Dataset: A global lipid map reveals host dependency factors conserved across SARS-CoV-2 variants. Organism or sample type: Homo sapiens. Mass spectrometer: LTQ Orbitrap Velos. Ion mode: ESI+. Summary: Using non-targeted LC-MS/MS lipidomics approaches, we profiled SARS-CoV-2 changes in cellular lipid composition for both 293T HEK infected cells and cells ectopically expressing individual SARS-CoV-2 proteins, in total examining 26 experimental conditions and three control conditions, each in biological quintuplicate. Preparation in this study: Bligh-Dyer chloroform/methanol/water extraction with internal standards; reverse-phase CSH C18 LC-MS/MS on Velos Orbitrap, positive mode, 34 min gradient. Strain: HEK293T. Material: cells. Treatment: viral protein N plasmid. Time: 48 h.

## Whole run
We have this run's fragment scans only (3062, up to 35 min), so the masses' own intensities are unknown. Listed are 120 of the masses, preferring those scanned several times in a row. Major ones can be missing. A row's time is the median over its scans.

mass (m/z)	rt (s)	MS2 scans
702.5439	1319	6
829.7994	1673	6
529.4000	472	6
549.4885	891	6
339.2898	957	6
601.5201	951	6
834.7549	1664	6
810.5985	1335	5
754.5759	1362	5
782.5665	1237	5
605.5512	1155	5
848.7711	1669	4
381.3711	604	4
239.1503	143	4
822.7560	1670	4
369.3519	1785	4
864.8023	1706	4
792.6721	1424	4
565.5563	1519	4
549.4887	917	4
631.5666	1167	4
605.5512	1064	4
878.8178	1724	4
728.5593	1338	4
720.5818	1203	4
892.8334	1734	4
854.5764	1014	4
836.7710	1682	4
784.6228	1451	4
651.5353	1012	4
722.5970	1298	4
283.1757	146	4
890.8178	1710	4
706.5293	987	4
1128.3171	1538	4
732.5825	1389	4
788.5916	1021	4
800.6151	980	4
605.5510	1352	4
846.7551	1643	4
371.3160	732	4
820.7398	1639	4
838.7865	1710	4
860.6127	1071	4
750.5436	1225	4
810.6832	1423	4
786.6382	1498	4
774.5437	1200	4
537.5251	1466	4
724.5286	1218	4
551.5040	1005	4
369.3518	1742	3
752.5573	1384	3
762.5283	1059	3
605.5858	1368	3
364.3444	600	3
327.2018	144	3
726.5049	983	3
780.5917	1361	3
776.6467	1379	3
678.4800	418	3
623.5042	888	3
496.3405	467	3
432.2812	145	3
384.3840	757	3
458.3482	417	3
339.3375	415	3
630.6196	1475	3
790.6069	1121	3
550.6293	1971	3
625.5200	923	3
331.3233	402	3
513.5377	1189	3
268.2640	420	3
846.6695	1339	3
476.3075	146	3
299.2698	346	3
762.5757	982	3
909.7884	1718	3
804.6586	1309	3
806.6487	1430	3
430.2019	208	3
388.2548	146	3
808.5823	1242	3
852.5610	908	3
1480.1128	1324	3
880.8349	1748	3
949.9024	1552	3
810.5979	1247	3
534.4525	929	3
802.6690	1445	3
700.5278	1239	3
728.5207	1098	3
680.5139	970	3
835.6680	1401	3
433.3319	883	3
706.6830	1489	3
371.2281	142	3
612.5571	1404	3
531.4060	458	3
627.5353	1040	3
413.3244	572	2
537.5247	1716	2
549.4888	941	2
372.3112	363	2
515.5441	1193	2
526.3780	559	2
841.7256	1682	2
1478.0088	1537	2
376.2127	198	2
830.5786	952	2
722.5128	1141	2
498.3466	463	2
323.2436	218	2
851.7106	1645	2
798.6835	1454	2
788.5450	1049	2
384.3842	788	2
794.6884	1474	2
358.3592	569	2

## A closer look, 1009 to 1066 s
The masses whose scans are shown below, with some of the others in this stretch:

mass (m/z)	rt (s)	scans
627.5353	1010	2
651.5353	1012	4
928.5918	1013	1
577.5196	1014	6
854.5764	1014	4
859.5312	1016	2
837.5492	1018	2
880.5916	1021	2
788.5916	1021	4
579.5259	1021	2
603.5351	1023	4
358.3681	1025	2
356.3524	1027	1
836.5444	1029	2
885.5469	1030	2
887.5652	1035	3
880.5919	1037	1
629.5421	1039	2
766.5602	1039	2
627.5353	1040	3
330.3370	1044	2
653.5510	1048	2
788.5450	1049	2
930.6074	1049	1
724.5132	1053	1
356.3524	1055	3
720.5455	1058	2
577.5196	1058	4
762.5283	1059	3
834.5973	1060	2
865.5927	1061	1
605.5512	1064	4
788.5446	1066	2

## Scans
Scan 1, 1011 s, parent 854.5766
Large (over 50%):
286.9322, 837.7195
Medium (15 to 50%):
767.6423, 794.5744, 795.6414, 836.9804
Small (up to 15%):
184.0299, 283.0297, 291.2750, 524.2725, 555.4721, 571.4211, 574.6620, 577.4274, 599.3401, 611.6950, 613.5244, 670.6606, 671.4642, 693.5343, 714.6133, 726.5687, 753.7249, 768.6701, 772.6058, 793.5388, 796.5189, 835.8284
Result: Best ion formula, uncertain: C43H85NO13P+.

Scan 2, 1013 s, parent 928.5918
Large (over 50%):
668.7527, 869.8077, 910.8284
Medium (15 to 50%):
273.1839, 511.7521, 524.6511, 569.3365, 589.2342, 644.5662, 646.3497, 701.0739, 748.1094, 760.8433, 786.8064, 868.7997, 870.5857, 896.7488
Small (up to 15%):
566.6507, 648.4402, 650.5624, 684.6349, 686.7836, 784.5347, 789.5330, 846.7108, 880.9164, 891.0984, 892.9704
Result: Best ion formula, uncertain: C49H87NO13P+.

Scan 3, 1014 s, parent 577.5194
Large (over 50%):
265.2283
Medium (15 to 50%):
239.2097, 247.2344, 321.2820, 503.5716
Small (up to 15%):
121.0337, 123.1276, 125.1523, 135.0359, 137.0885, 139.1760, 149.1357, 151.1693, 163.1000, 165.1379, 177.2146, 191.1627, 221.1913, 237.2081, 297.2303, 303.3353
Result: Best ion formula, uncertain: C37H69O4+. A better scan would help confirm this. Much of the strong signal is not assigned to this ion.

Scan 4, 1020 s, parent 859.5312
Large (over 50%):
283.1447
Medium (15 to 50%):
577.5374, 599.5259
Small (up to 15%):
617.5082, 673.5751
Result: Best ion formula, uncertain: C43H81NaO13P+. A better scan would help confirm this.
Fragment ions:
m/z 599.5259 C36H71O6+
m/z 283.1447 C13H25NaO3P+

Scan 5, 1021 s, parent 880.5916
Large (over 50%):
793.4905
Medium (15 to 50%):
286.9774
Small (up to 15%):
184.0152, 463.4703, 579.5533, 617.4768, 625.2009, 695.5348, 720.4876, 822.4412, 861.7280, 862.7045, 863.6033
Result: Best ion formula, uncertain: C45H87NO13P+. A better scan would help confirm this.

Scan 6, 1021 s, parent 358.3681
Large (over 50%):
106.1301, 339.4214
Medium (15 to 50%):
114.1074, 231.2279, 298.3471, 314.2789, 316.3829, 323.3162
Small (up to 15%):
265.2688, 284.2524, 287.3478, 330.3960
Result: Best ion formula, uncertain: C22H48NO2+. Much of the strong signal is not assigned to this ion.

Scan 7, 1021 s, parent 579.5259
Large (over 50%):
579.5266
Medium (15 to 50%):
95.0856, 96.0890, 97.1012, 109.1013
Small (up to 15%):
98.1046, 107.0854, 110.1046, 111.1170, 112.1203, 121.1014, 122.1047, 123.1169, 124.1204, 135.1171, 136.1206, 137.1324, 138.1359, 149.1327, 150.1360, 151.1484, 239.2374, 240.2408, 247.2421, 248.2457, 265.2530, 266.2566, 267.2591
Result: Low-mass fragments fit 151.1484 C11H19+, 149.1327 C11H17+, 137.1324 C10H17+, 135.1171 C10H15+, 123.1169 C9H15+, 121.1014 C9H13+, 111.1170 C8H15+, 109.1013 C8H13+, 107.0854 C8H11+, 97.1012 C7H13+, 95.0856 C7H11+.

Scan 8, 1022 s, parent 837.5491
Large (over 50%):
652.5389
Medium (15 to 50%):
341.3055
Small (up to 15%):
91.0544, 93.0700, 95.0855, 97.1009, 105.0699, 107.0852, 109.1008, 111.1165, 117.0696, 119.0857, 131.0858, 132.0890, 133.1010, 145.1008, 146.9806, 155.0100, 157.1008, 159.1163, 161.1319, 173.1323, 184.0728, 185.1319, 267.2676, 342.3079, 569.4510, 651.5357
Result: The ion is C46H79NO10P+. The selected precursor is its M+1 isotope peak.

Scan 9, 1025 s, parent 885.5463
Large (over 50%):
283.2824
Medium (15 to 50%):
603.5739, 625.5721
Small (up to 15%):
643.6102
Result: Best ion formula, uncertain: C45H83NaO13P+. A better scan would help confirm this. Much of the strong signal is not assigned to this ion.

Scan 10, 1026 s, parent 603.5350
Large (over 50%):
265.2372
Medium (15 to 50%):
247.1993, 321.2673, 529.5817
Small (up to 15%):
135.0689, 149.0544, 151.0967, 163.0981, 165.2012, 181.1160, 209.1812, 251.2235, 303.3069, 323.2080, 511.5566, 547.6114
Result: The ion is C39H71O4+. A better scan would help confirm this. Much of the strong signal is not assigned to this ion.

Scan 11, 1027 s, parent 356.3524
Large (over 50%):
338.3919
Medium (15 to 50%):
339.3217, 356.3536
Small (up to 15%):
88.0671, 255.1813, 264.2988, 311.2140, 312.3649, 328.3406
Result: Best ion formula, uncertain: C22H46NO2+. Much of the strong signal is not assigned to this ion.

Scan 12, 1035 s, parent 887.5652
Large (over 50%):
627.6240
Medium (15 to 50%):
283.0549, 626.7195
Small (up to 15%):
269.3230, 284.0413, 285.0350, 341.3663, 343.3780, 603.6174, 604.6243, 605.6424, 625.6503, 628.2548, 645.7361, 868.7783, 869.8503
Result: Best ion formula, uncertain: C47H84O13P+. A better scan would help confirm this. Much of the strong signal is not assigned to this ion.

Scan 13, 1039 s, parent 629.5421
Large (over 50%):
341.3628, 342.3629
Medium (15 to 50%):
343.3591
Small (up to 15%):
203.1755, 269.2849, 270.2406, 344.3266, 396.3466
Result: Best ion formula, uncertain: C41H71O4+. The selected precursor is its M+2 isotope peak.

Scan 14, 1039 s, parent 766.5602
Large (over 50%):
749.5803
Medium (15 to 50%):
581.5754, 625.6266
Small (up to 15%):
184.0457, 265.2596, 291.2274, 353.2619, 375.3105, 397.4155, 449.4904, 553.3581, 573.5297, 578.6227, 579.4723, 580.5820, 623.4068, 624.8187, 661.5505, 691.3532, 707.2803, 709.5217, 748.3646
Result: Best ion formula, uncertain: C40H81NO10P+. Much of the strong signal is not assigned to this ion.

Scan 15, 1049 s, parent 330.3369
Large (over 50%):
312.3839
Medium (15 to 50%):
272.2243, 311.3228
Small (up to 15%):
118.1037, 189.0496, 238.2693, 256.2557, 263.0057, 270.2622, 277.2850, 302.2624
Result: Best ion formula, uncertain: C20H44NO2+. Much of the strong signal is not assigned to this ion.

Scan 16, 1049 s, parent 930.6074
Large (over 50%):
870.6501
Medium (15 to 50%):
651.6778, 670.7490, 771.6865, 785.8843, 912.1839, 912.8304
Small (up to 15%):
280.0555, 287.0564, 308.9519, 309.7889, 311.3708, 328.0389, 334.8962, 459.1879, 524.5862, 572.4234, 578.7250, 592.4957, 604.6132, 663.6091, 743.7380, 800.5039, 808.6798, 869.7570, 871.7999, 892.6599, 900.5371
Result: Best ion formula, uncertain: C49H89NO13P+. Much of the strong signal is not assigned to this ion.

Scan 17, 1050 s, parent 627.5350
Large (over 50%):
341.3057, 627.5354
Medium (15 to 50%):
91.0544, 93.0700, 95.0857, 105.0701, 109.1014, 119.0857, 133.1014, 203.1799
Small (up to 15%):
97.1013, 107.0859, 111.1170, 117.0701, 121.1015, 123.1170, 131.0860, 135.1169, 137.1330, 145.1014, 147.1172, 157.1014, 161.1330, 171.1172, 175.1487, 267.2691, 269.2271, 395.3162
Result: Best ion formula, uncertain: C41H71O4+.
Fragment ions:
m/z 627.5354 C41H71O4+ precursor
m/z 395.3162 C24H43O4+
m/z 341.3057 C21H41O3+
m/z 269.2271 C20H29+
m/z 267.2691 C18H35O+
m/z 203.1799 C15H23+
m/z 175.1487 C13H19+
m/z 171.1172 C13H15+
m/z 161.1330 C12H17+
m/z 157.1014 C12H13+
m/z 147.1172 C11H15+
m/z 145.1014 C11H13+
m/z 137.1330 C10H17+
m/z 135.1169 C10H15+
m/z 133.1014 C10H13+
m/z 131.0860 C10H11+
m/z 123.1170 C9H15+
m/z 121.1015 C9H13+
m/z 119.0857 C9H11+
m/z 117.0701 C9H9+
m/z 111.1170 C8H15+
m/z 109.1014 C8H13+
m/z 107.0859 C8H11+
m/z 105.0701 C8H9+
m/z 97.1013 C7H13+
m/z 95.0857 C7H11+
m/z 93.0700 C7H9+
m/z 91.0544 C7H7+

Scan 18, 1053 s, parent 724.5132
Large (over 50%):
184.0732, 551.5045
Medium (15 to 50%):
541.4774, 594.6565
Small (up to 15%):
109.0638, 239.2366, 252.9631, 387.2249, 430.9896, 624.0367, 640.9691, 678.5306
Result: Best ion formula, uncertain: C37H75NO10P+. A better scan would help confirm this.
Fragment ions:
m/z 551.5045 C35H67O4+
m/z 239.2366 C16H31O+
m/z 184.0732 C5H15NO4P+

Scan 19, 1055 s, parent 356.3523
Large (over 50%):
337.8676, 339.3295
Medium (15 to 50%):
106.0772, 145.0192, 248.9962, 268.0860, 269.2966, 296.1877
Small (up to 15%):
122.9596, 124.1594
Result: Best ion formula, uncertain: C22H46NO2+.

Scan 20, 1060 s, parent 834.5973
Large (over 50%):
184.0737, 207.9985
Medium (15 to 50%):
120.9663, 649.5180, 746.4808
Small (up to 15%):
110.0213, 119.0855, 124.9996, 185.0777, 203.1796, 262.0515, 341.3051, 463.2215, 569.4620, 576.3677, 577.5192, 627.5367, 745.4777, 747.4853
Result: Best ion formula, uncertain: C48H85NO8P+.

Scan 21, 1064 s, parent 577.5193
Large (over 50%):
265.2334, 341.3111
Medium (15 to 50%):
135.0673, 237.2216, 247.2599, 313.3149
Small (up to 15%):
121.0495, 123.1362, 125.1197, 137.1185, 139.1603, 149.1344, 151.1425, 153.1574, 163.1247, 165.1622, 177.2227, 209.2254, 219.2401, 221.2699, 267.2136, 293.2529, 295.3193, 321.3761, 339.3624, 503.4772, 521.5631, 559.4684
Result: Best ion formula, uncertain: C37H69O4+. Much of the strong signal is not assigned to this ion.

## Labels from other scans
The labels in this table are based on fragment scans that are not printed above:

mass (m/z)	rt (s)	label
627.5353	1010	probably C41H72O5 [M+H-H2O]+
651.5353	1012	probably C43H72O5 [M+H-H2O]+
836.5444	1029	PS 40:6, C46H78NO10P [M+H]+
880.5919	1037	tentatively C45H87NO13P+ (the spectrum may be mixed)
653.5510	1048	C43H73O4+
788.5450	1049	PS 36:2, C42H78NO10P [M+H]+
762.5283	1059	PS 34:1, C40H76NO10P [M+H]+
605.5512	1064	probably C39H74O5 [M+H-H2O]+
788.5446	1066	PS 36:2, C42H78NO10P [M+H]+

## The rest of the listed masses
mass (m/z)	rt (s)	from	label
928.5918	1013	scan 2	tentatively C49H87NO13P+
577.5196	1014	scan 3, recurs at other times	tentatively C37H69O4+ (the spectrum may be mixed) (perhaps background, or a peak's tail)
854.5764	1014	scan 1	tentatively C43H85NO13P+
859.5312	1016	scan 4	tentatively C43H81NaO13P+
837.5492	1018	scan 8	perhaps an isotope peak of C46H79NO10P+
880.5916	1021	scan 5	tentatively C45H87NO13P+
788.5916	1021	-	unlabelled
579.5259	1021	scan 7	unlabelled
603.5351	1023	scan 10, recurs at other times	probably C39H71O4+ (the spectrum may be mixed) (perhaps background, or a peak's tail)
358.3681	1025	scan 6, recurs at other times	tentatively C22H48NO2+ (the spectrum may be mixed) (perhaps background, or a peak's tail)
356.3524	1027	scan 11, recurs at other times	tentatively C22H46NO2+ (the spectrum may be mixed) (perhaps background, or a peak's tail)
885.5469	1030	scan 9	tentatively C45H83NaO13P+ (the spectrum may be mixed)
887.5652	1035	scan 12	tentatively C47H84O13P+ (the spectrum may be mixed)
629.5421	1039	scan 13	perhaps an isotope peak of C41H71O4+
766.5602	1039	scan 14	tentatively C40H81NO10P+ (the spectrum may be mixed)
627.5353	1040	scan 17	tentatively C41H71O4+
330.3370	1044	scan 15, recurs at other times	tentatively C20H44NO2+ (the spectrum may be mixed) (perhaps background, or a peak's tail)
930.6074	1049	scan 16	tentatively C49H89NO13P+ (the spectrum may be mixed)
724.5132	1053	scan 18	tentatively C37H75NO10P+
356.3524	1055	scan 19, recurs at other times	tentatively C22H46NO2+ (perhaps background, or a peak's tail)
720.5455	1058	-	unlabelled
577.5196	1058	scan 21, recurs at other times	tentatively C37H69O4+ (the spectrum may be mixed) (perhaps background, or a peak's tail)
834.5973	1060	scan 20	tentatively C48H85NO8P+
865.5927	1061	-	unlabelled